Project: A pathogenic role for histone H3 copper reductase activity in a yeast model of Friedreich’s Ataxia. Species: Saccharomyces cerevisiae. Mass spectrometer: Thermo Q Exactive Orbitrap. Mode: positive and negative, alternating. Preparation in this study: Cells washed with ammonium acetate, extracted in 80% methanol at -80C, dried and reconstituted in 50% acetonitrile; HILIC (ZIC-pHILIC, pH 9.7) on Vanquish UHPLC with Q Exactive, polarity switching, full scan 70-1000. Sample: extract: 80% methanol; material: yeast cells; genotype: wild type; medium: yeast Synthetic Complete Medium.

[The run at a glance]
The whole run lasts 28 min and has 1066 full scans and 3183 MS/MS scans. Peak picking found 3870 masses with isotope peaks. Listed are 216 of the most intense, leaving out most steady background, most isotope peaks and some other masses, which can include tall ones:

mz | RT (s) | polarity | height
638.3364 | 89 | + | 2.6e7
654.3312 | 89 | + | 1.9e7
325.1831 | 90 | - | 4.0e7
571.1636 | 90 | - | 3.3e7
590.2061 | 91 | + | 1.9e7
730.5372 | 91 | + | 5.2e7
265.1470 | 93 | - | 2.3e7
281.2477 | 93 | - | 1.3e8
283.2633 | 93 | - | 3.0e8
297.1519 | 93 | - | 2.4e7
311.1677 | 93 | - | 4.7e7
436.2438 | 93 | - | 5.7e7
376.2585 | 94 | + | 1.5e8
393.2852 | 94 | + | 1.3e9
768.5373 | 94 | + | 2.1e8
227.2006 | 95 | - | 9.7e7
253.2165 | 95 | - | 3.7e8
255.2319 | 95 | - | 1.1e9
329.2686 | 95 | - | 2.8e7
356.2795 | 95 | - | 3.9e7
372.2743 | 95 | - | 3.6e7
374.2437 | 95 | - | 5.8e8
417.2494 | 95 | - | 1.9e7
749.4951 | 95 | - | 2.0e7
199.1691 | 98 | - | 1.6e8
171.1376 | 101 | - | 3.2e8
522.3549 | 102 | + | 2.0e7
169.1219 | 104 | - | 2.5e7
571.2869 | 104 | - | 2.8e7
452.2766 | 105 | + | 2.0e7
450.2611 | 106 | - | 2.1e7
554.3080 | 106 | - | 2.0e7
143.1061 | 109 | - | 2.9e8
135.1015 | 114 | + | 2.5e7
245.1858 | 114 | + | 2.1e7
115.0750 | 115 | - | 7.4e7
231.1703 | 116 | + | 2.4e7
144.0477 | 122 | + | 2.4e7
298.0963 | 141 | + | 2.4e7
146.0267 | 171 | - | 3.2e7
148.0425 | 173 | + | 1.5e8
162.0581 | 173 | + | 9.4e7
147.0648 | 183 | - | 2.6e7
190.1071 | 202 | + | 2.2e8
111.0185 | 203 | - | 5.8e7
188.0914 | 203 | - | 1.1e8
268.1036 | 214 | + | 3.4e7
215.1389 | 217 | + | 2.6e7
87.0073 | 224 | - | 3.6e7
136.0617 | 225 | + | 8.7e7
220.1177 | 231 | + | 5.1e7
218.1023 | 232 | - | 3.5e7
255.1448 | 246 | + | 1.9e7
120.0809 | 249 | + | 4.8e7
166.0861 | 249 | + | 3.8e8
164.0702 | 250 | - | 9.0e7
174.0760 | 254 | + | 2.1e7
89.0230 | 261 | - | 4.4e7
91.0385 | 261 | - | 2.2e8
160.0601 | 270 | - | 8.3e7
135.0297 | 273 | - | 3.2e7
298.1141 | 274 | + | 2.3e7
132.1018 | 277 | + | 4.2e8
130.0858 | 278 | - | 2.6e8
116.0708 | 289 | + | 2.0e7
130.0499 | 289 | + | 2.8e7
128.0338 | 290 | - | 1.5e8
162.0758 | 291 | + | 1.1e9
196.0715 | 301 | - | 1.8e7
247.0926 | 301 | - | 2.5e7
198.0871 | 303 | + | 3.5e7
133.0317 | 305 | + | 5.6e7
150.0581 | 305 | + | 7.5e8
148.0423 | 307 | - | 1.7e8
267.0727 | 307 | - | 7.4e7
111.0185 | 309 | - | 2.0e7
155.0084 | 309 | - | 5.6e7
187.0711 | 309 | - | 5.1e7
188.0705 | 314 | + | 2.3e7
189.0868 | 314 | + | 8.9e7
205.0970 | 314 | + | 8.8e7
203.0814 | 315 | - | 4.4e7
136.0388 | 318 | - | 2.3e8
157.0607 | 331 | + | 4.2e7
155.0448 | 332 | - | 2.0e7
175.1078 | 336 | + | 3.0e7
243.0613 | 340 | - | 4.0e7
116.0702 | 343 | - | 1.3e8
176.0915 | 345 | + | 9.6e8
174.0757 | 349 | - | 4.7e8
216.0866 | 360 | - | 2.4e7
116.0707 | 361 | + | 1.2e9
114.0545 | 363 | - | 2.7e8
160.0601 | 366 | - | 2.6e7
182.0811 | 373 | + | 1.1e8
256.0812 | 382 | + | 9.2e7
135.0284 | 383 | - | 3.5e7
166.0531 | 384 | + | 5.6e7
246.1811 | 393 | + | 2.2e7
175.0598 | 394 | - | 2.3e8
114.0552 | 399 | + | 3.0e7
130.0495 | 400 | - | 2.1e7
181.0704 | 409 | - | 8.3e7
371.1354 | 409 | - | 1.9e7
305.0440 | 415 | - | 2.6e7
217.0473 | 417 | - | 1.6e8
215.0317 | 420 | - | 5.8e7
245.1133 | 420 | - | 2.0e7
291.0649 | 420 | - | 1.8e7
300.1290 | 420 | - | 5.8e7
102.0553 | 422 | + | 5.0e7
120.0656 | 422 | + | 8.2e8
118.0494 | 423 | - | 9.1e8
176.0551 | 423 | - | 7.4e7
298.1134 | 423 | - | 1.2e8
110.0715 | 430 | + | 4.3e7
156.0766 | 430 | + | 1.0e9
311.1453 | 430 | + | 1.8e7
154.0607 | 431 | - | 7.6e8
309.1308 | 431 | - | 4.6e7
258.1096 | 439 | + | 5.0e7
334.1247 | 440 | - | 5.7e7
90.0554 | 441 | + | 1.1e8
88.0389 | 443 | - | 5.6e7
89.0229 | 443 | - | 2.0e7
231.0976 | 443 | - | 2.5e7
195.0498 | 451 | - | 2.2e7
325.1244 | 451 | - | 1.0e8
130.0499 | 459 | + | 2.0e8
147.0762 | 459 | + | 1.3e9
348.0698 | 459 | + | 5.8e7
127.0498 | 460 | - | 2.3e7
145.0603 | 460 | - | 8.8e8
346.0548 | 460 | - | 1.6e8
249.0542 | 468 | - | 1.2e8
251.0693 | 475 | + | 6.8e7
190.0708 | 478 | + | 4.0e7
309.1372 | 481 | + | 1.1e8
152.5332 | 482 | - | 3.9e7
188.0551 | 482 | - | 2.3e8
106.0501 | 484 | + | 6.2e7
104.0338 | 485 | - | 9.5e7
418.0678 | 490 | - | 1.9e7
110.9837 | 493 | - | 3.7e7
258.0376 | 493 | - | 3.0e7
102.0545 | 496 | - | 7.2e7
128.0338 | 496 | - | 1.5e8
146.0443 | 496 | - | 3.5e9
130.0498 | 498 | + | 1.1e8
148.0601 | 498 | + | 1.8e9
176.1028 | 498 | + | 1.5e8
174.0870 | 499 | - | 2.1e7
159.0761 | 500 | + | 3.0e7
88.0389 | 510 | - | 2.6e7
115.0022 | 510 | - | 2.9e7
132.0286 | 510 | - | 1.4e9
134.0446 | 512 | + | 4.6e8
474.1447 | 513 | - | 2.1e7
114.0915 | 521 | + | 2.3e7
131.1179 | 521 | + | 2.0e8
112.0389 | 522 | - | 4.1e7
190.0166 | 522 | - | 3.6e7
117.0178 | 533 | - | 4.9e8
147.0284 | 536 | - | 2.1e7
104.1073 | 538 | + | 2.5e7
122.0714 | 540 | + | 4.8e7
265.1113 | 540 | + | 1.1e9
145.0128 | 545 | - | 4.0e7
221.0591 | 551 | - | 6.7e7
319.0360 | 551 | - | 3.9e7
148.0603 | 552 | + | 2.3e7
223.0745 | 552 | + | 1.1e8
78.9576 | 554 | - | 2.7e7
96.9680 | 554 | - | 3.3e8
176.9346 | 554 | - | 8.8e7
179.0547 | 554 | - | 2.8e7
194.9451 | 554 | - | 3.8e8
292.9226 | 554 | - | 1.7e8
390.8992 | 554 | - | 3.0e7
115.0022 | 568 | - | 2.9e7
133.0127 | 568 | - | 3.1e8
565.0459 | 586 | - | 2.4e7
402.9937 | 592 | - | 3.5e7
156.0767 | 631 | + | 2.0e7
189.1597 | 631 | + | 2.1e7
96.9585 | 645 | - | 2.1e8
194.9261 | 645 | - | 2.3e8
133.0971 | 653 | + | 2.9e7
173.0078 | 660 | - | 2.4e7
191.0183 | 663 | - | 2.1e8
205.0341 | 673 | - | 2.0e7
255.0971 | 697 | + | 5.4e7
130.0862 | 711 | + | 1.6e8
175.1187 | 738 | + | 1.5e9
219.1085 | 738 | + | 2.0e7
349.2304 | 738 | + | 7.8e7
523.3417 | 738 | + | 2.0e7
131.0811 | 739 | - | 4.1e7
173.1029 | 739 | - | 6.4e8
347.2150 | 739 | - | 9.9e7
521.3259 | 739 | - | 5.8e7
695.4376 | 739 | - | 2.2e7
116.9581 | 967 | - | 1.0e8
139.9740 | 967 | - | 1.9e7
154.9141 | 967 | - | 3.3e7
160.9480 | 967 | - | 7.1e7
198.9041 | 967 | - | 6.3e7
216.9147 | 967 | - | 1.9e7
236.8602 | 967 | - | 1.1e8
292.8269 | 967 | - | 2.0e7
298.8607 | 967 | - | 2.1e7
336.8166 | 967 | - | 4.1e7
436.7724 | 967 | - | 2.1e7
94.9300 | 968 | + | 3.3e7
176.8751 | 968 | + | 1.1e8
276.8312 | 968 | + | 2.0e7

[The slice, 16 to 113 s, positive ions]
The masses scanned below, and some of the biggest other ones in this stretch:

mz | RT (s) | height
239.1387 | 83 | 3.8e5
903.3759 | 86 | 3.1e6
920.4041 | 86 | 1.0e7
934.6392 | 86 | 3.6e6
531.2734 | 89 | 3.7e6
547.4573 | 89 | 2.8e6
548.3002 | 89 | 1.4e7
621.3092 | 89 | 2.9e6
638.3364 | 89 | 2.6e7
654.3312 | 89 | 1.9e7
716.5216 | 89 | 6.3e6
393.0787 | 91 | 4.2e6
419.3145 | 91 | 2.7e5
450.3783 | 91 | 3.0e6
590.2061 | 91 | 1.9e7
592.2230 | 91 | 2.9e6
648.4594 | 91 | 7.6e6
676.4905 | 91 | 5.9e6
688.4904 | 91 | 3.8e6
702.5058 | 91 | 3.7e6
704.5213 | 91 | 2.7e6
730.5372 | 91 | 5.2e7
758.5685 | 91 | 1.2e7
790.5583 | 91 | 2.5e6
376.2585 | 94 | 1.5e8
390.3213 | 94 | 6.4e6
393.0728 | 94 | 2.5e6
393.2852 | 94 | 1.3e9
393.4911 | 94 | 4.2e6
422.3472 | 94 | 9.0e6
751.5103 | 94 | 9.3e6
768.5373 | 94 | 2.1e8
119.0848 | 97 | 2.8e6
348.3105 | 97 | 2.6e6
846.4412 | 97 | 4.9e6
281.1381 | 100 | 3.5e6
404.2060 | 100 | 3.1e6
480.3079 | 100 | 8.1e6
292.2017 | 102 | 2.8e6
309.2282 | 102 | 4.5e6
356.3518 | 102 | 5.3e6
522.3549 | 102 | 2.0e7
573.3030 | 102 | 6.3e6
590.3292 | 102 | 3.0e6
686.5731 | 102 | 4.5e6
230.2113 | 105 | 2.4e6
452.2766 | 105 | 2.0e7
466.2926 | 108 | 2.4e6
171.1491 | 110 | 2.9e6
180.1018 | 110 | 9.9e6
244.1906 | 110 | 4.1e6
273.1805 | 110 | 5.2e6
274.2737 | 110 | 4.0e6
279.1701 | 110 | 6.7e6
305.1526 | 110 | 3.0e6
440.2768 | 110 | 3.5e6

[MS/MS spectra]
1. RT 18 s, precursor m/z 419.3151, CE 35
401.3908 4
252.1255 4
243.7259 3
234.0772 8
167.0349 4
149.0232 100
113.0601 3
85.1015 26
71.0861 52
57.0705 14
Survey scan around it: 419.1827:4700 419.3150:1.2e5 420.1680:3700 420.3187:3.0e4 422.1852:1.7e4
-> Ion formula C26H43O4+; adduct and structure open. Estimated probability 1.00.
Peak formulas, by exact mass:
- m/z 167.0349 C8H7O4+
- m/z 149.0232 C8H5O3+
- m/z 85.1015 C6H13+
- m/z 71.0861 C5H11+
- m/z 57.0705 C4H9+

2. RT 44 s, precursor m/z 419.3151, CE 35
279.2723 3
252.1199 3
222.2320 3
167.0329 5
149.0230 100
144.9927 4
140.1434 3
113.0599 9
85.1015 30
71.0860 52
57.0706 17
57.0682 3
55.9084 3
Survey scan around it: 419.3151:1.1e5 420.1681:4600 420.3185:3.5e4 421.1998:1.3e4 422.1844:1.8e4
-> Ion formula C26H43O4+; adduct and structure open. Estimated probability 1.00. Likely class: Benzene and substituted derivatives.
Peak formulas, by exact mass:
- m/z 167.0329 C8H7O4+
- m/z 149.0230 C8H5O3+
- m/z 113.0599 C6H9O2+
- m/z 85.1015 C6H13+
- m/z 71.0860 C5H11+
- m/z 57.0706 C4H9+

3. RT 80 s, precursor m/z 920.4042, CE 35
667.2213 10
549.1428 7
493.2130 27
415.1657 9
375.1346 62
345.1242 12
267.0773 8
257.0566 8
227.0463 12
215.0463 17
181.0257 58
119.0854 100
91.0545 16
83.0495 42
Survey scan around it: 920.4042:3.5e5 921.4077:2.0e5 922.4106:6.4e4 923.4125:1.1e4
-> Small ions: 119.0854 C9H11+, 91.0545 C7H7+.

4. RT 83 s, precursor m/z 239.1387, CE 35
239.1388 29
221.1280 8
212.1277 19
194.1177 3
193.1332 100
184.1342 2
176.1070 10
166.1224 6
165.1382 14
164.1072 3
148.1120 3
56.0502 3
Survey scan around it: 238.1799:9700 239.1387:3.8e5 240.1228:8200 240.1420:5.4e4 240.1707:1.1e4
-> Ion formula C12H19N2O3+; adduct and structure open. Estimated probability 0.98.
Candidates for C12H18N2O3 [M+H]+, with the chance of each:
- 0.04 O=C(O)C1C2CNCC(C2)C2CCCC(=O)N21
- 0.04 2-amino-6-(2-formyl-5-methylpyrrol-1-yl)hexanoic acid, Cc1ccc(C=O)n1CCCCC(N)C(=O)O (in silico)
- 0.03 O=C(O)C1CC2(CN1)CC1(CCCC1)NC2=O
- 0.89 none of these
Peak formulas, by exact mass:
- m/z 239.1388 precursor
- m/z 221.1280 C12H17N2O2+
- m/z 212.1277 C11H18NO3+
- m/z 193.1332 C11H17N2O+
- m/z 176.1070 C11H14NO+
- m/z 166.1224 C10H16NO+
- m/z 165.1382 C10H17N2+

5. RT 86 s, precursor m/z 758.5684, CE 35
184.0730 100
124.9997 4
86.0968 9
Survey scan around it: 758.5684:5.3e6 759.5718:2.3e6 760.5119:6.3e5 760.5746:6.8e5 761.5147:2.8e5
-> PC 34:2, C42H80NO8P, [M+H]+; phosphatidylcholine by its class-specific fragments. Sum composition; the individual chains are not resolved.
Peak formulas, by exact mass:
- m/z 184.0730 C5H15NO4P+
- m/z 124.9997 C2H6O4P+
- m/z 86.0968 C5H12N+

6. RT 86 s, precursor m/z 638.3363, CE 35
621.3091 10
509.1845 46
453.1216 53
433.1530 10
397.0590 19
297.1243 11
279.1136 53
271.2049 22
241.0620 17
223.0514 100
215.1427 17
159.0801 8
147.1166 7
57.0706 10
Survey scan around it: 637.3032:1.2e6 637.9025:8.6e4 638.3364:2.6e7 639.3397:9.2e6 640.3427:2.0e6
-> Mass differences fit NH3 to 621.3091. Small ions: 147.1166 C11H15+, 57.0706 C4H9+.

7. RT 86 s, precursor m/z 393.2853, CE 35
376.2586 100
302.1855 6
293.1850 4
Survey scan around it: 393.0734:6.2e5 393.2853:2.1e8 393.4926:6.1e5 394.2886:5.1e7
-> Tentatively CC(C)(C)C(=O)Nc1cc(NC(=O)C(C)(C)C)cc(NC(=O)C(C)(C)C)c1 or a related isomer (C21H33N3O3, [M+NH4]+). Estimated probability 0.52.
Candidates for C21H33N3O3 [M+NH4]+, with the chance of each:
- 0.46 CC(C)(C)C(=O)Nc1cc(NC(=O)C(C)(C)C)cc(NC(=O)C(C)(C)C)c1
- 0.05 N-[3,5-bis(2-methylbutanoylamino)phenyl]-2-methylbutanamide, CCC(C)C(=O)Nc1cc(NC(=O)C(C)CC)cc(NC(=O)C(C)CC)c1
- 0.49 none of these
Peak formulas, by exact mass:
- m/z 376.2586 C21H34N3O3+
- m/z 293.1850 C16H25N2O3+

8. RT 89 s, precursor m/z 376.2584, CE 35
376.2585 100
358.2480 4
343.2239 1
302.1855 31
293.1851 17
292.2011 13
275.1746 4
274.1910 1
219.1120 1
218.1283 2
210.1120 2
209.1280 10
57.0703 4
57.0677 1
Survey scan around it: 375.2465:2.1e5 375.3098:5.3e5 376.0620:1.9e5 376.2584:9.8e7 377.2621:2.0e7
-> Elutes with scan 7, and together they fit one molecule, C21H33N3O3, as [M+NH4]+ there and [M+H]+ here. That would make the ion C21H34N3O3+.
Peak formulas, by exact mass:
- m/z 376.2585 precursor
- m/z 358.2480 C21H32N3O2+
- m/z 302.1855 C17H24N3O2+
- m/z 293.1851 C16H25N2O3+
- m/z 292.2011 C16H26N3O2+
- m/z 275.1746 C16H23N2O2+
- m/z 219.1120 C12H15N2O2+
- m/z 218.1283 C12H16N3O+
- m/z 210.1120 C11H16NO3+
- m/z 209.1280 C11H17N2O2+
- m/z 57.0703 C4H9+

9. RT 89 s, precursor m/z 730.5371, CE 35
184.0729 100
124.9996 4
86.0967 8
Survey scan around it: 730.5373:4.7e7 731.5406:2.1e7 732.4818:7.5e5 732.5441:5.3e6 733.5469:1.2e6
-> Fragments are those of a phosphatidylcholine. Mass fits PC 32:2, C40H76NO8P, as [M+H]+.
Peak formulas, by exact mass:
- m/z 184.0729 C5H15NO4P+
- m/z 124.9996 C2H6O4P+
- m/z 86.0967 C5H12N+

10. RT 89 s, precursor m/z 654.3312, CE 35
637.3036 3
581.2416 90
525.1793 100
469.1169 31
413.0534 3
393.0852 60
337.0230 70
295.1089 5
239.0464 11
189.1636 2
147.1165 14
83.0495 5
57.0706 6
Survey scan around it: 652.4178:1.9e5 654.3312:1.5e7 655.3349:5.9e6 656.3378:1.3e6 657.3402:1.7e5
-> Likely CC(C)(C)c1ccc(OP2(=O)OCC3(CO2)COP(=O)(Oc2ccc(C(C)(C)C)cc2C(C)(C)C)OC3)c(C(C)(C)C)c1 (C33H50O8P2, [M+NH4]+). Estimated probability 0.72.
Candidates for C33H50O8P2 [M+NH4]+, with the chance of each:
- 0.72 CC(C)(C)c1ccc(OP2(=O)OCC3(CO2)COP(=O)(Oc2ccc(C(C)(C)C)cc2C(C)(C)C)OC3)c(C(C)(C)C)c1
- 0.28 none of these
Peak formulas, by exact mass:
- m/z 581.2416 C29H43O8P2+
- m/z 525.1793 C25H35O8P2+
- m/z 469.1169 C21H27O8P2+
- m/z 393.0852 C15H23O8P2+
- m/z 239.0464 C11H12O4P+
- m/z 147.1165 C11H15+
- m/z 83.0495 C5H7O+
- m/z 57.0706 C4H9+

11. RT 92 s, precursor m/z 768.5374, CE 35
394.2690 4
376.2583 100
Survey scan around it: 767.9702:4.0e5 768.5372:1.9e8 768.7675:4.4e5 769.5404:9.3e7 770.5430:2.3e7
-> Appears at about the same time as scan 7, and together they fit one molecule, C21H33N3O3, as [M+NH4]+ there and [2M+NH4]+ here. Likely CC(C)(C)C(=O)Nc1cc(NC(=O)C(C)(C)C)cc(NC(=O)C(C)(C)C)c1 (C21H33N3O3, [2M+NH4]+). Another ion of the same compound would help confirm this. Estimated probability 0.71.
Peak formulas, by exact mass:
- m/z 376.2583 C21H34N3O3+

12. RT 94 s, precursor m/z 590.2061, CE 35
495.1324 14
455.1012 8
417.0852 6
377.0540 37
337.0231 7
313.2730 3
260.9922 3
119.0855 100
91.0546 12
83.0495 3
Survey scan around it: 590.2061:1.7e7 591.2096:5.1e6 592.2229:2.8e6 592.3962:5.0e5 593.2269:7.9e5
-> Small ions: 119.0855 C9H11+, 91.0546 C7H7+. Ranked ion formulas (unconfirmed): C26H40NO10S2+, score 0.15.

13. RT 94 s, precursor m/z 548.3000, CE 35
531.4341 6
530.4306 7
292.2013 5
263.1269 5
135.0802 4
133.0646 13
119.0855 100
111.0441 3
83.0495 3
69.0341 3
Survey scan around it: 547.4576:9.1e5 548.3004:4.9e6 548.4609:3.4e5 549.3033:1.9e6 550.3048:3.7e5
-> Small ions: 119.0855 C9H11+. Ranked ion formulas (unconfirmed): C33H42NO6+, score 0.27.

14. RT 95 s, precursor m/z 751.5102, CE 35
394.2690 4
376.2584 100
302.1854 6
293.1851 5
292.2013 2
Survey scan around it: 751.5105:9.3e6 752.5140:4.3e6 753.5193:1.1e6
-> Appears at about the same time as scan 11, and together they fit one molecule, C21H33N3O3, as [2M+NH4]+ there and [2M+H]+ here. So this ion is probably C42H67N6O6+.
Peak formulas, by exact mass:
- m/z 394.2690 C21H36N3O4+
- m/z 376.2584 C21H34N3O3+
- m/z 302.1854 C17H24N3O2+
- m/z 293.1851 C16H25N2O3+

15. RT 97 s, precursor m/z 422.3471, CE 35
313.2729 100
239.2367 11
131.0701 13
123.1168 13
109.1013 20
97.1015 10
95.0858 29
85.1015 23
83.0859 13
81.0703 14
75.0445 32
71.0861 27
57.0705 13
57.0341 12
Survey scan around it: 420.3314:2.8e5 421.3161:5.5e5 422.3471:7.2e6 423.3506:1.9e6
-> Tentatively [3-(2,3-dihydroxypropoxy)-2-hydroxypropyl] hexadecanoate, CCCCCCCCCCCCCCCC(=O)OCC(O)COCC(O)CO or a related isomer (C22H44O6, [M+NH4]+). Estimated probability 0.52. Likely class: Glycerolipids.
Candidates for C22H44O6 [M+NH4]+, with the chance of each:
- 0.42 [3-(2,3-dihydroxypropoxy)-2-hydroxypropyl] hexadecanoate, CCCCCCCCCCCCCCCC(=O)OCC(O)COCC(O)CO
- 0.05 CC(C)CCCCCCCCCCCCC(=O)OCC(O)COCC(O)CO
- 0.05 CCCCCCCCCCCCCCCC(=O)OC(CO)COCC(O)CO (in silico)
- 0.04 [2-(2,3-dihydroxypropoxy)-3-hydroxypropyl] hexadecanoate, CCCCCCCCCCCCCCCC(=O)OCC(CO)OCC(O)CO
- 0.44 none of these
Peak formulas, by exact mass:
- m/z 313.2729 C19H37O3+
- m/z 131.0701 C6H11O3+
- m/z 123.1168 C9H15+
- m/z 109.1013 C8H13+
- m/z 97.1015 C7H13+
- m/z 95.0858 C7H11+
- m/z 85.1015 C6H13+
- m/z 83.0859 C6H11+
- m/z 81.0703 C6H9+
- m/z 75.0445 C3H7O2+
- m/z 71.0861 C5H11+
- m/z 57.0705 C4H9+
- m/z 57.0341 C3H5O+

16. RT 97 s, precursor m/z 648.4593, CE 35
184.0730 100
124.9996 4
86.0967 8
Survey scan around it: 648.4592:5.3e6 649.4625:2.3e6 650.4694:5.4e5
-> PC 26:1, C34H66NO8P, [M+H]+; phosphatidylcholine by its class-specific fragments.
Peak formulas, by exact mass:
- m/z 184.0730 C5H15NO4P+
- m/z 124.9996 C2H6O4P+
- m/z 86.0967 C5H12N+

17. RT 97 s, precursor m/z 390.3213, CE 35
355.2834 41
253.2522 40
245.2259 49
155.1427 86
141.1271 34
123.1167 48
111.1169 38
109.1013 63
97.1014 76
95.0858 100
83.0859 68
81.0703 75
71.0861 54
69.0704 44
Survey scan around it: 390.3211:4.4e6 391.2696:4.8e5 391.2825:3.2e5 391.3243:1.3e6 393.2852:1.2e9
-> Ion formula C21H44NO5+; adduct and structure open. Estimated probability 0.99.
Peak formulas, by exact mass:
- m/z 355.2834 C21H39O4+
- m/z 253.2522 C17H33O+
- m/z 245.2259 C18H29+
- m/z 155.1427 C10H19O+
- m/z 141.1271 C9H17O+
- m/z 123.1167 C9H15+
- m/z 111.1169 C8H15+
- m/z 109.1013 C8H13+
- m/z 97.1014 C7H13+
- m/z 95.0858 C7H11+
- m/z 83.0859 C6H11+
- m/z 81.0703 C6H9+
- m/z 71.0861 C5H11+
- m/z 69.0704 C5H9+

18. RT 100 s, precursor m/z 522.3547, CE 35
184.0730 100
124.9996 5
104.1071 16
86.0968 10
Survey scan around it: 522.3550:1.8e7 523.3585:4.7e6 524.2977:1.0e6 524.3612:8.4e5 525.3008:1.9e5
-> lysophosphatidylcholine; LPC 18:1; C26H52NO7P; [M+H]+.
Peak formulas, by exact mass:
- m/z 184.0730 C5H15NO4P+
- m/z 124.9996 C2H6O4P+
- m/z 104.1071 C5H14NO+
- m/z 86.0968 C5H12N+

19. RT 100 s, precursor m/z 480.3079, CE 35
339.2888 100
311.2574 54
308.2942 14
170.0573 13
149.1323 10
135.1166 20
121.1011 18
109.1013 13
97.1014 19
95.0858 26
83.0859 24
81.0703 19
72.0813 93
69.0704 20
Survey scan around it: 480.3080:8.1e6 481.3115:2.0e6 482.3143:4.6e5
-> Ion formula C23H47NO7P+; adduct and structure open. Estimated probability 0.99.
Peak formulas, by exact mass:
- m/z 339.2888 C21H39O3+
- m/z 311.2574 C19H35O3+
- m/z 308.2942 C20H38NO+
- m/z 170.0573 C4H13NO4P+
- m/z 149.1323 C11H17+
- m/z 135.1166 C10H15+
- m/z 121.1011 C9H13+
- m/z 109.1013 C8H13+
- m/z 97.1014 C7H13+
- m/z 95.0858 C7H11+
- m/z 83.0859 C6H11+
- m/z 81.0703 C6H9+
- m/z 72.0813 C4H10N+
- m/z 69.0704 C5H9+

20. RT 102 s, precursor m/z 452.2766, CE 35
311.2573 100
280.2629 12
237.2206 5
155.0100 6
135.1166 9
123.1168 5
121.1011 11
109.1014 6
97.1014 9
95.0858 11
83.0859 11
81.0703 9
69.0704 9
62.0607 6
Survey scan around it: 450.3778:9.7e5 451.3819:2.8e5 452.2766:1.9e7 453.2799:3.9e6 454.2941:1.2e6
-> LPE 16:1, C21H42NO7P, [M+H]+; lysophosphatidylethanolamine by its class-specific fragments.
Peak formulas, by exact mass:
- m/z 311.2573 C19H35O3+
- m/z 280.2629 C18H34NO+
- m/z 237.2206 C16H29O+
- m/z 155.0100 C3H8O5P+
- m/z 135.1166 C10H15+
- m/z 123.1168 C9H15+
- m/z 121.1011 C9H13+
- m/z 109.1014 C8H13+
- m/z 97.1014 C7H13+
- m/z 95.0858 C7H11+
- m/z 83.0859 C6H11+
- m/z 81.0703 C6H9+
- m/z 69.0704 C5H9+
- m/z 62.0607 C2H8NO+

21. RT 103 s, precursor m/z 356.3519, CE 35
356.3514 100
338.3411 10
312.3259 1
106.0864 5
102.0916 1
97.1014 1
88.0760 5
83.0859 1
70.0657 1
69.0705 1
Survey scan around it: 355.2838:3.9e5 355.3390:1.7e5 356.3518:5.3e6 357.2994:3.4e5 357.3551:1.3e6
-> Likely n-oleyldiethanolamine, CCCCCCCCC=CCCCCCCCCN(CCO)CCO or a close isomer (C22H45NO2, [M+H]+). Estimated probability 0.70.
Peak formulas, by exact mass:
- m/z 356.3514 precursor
- m/z 338.3411 C22H44NO+
- m/z 312.3259 C20H42NO+
- m/z 106.0864 C4H12NO2+
- m/z 102.0916 C5H12NO+
- m/z 97.1014 C7H13+
- m/z 88.0760 C4H10NO+
- m/z 83.0859 C6H11+
- m/z 70.0657 C4H8N+
- m/z 69.0705 C5H9+

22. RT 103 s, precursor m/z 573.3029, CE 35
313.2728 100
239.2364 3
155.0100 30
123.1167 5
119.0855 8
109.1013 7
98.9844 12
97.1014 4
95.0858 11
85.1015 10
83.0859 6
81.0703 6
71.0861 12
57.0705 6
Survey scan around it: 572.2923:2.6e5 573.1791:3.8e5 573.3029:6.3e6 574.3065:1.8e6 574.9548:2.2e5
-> Likely the lipid LPI 16:0 (C25H49O12P, [M+H]+). Estimated probability 0.78.
Peak formulas, by exact mass:
- m/z 313.2728 C19H37O3+
- m/z 155.0100 C3H8O5P+
- m/z 123.1167 C9H15+
- m/z 119.0855 C9H11+
- m/z 109.1013 C8H13+
- m/z 98.9844 H4O4P+
- m/z 95.0858 C7H11+
- m/z 85.1015 C6H13+
- m/z 83.0859 C6H11+
- m/z 81.0703 C6H9+
- m/z 71.0861 C5H11+
- m/z 57.0705 C4H9+

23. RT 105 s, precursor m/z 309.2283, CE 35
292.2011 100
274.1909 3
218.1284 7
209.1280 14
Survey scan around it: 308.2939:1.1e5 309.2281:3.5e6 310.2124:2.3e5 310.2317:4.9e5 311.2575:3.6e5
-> Ion formula C16H29N4O2+; adduct and structure open. Estimated probability 1.00.
Peak formulas, by exact mass:
- m/z 292.2011 C16H26N3O2+
- m/z 209.1280 C11H17N2O2+

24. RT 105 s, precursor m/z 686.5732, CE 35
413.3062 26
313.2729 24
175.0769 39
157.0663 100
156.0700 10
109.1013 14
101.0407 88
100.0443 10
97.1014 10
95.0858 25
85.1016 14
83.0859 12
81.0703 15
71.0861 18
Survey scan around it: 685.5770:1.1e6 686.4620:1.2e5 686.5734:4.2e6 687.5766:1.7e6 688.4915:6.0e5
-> Small ions: 109.1013 C8H13+, 97.1014 C7H13+, 95.0858 C7H11+, 85.1016 C6H13+, 83.0859 C6H11+, 81.0703 C6H9+, 71.0861 C5H11+.

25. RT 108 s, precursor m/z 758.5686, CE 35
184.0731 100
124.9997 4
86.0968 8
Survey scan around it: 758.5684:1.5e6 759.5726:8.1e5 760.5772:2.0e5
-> Level 3: PC 34:2 | C42H80NO8P | [M+H]+. Only the total of carbons and double bonds is known.
Peak formulas, by exact mass:
- m/z 184.0731 C5H15NO4P+
- m/z 86.0968 C5H12N+

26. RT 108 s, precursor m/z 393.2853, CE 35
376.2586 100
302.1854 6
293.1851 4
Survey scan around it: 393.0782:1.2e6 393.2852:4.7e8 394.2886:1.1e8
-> This mass peaks at the same time as that of scan 11, and the two masses fit one molecule, C21H33N3O3, as [2M+NH4]+ there and [M+NH4]+ here. Tentatively CC(C)(C)C(=O)Nc1cc(NC(=O)C(C)(C)C)cc(NC(=O)C(C)(C)C)c1 or a related isomer (C21H33N3O3, [M+NH4]+). Estimated probability 0.51.
Candidates for C21H33N3O3 [M+NH4]+, with the chance of each:
- 0.46 CC(C)(C)C(=O)Nc1cc(NC(=O)C(C)(C)C)cc(NC(=O)C(C)(C)C)c1
- 0.05 N-[3,5-bis(2-methylbutanoylamino)phenyl]-2-methylbutanamide, CCC(C)C(=O)Nc1cc(NC(=O)C(C)CC)cc(NC(=O)C(C)CC)c1
- 0.49 none of these
Peak formulas, by exact mass:
- m/z 376.2586 C21H34N3O3+
- m/z 293.1851 C16H25N2O3+

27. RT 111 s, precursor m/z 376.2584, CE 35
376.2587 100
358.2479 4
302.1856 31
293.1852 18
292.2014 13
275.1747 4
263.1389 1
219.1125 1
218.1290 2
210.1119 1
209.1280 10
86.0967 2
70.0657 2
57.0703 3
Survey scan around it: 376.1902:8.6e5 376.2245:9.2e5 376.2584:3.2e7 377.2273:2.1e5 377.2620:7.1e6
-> This mass peaks at the same time as that of scan 11, and the two masses fit one molecule, C21H33N3O3, as [2M+NH4]+ there and [M+H]+ here. So this ion is probably C21H34N3O3+.
Peak formulas, by exact mass:
- m/z 376.2587 precursor
- m/z 358.2479 C21H32N3O2+
- m/z 302.1856 C17H24N3O2+
- m/z 293.1852 C16H25N2O3+
- m/z 292.2014 C16H26N3O2+
- m/z 275.1747 C16H23N2O2+
- m/z 219.1125 C12H15N2O2+
- m/z 218.1290 C12H16N3O+
- m/z 210.1119 C11H16NO3+
- m/z 209.1280 C11H17N2O2+
- m/z 86.0967 C5H12N+
- m/z 70.0657 C4H8N+
- m/z 57.0703 C4H9+

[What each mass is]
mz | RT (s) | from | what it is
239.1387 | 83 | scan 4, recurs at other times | C12H19N2O3+ (perhaps background, or a peak's tail)
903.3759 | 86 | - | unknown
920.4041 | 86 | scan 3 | unknown
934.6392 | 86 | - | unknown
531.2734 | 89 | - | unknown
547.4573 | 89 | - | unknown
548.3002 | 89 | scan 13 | unknown
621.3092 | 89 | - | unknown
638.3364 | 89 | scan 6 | unknown
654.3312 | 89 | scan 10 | likely CC(C)(C)c1ccc(OP2(=O)OCC3(CO2)COP(=O)(Oc2ccc(C(C)(C)C)cc2C(C)(C)C)OC3)c(C(C)(C)C)c1, C33H50O8P2 [M+NH4]+, usually a lab contaminant
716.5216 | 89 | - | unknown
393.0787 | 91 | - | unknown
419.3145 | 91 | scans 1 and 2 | C26H43O4+
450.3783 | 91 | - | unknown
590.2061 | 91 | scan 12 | unknown
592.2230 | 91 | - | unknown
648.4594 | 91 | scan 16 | PC 26:1, C34H66NO8P [M+H]+
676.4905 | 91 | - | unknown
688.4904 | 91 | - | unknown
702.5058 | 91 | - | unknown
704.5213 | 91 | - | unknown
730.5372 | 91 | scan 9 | PC 32:2, C40H76NO8P [M+H]+
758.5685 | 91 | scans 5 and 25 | PC 34:2, C42H80NO8P [M+H]+
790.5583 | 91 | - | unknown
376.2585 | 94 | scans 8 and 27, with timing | probably [M+H]+ of the molecule that gives 768.5373 (C21H33N3O3), usually a lab contaminant
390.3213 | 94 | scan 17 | C21H44NO5+
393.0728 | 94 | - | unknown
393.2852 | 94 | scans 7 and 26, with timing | probably [M+NH4]+ of the molecule that gives 768.5373 (C21H33N3O3), usually a lab contaminant
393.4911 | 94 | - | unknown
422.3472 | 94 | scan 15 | tentatively [3-(2,3-dihydroxypropoxy)-2-hydroxypropyl] hexadecanoate or an isomer, C22H44O6 [M+NH4]+, usually a lab contaminant
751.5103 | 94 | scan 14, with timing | probably [2M+H]+ of the molecule that gives 768.5373 (C21H33N3O3), usually a lab contaminant
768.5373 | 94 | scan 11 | likely CC(C)(C)C(=O)Nc1cc(NC(=O)C(C)(C)C)cc(NC(=O)C(C)(C)C)c1, C21H33N3O3 [2M+NH4]+, usually a lab contaminant
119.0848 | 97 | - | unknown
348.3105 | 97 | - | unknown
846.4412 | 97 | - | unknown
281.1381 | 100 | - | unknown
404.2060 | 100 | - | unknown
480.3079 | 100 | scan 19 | C23H47NO7P+
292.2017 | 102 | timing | probably an in-source fragment of the molecule that gives 309.2282 (C16H29N4O2+)
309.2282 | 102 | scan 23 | C16H29N4O2+
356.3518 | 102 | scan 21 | likely n-oleyldiethanolamine or an isomer, C22H45NO2 [M+H]+, usually a lab contaminant
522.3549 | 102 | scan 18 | LPC 18:1, C26H52NO7P [M+H]+
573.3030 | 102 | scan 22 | likely LPI 16:0, C25H49O12P [M+H]+
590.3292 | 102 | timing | probably [M+NH4]+ of the molecule that gives 573.3030 (likely LPI 16:0)
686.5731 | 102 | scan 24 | unknown
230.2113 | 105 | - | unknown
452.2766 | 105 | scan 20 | LPE 16:1, C21H42NO7P [M+H]+
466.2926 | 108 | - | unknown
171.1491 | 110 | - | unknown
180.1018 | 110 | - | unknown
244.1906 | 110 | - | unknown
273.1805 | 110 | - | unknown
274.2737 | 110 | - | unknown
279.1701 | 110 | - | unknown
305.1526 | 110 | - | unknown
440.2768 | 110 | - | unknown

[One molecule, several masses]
- At 94 s, 4 masses probably come from one molecule, likely CC(C)(C)C(=O)Nc1cc(NC(=O)C(C)(C)C)cc(NC(=O)C(C)(C)C)c1 (C21H33N3O3), usually a lab contaminant: 768.5373 [2M+NH4]+, 376.2585 [M+H]+, 393.2852 [M+NH4]+ and 751.5103 [2M+H]+.
- At 102 s, 2 masses probably come from one molecule, likely LPI 16:0 (C25H49O12P): 573.3030 [M+H]+ and 590.3292 [M+NH4]+.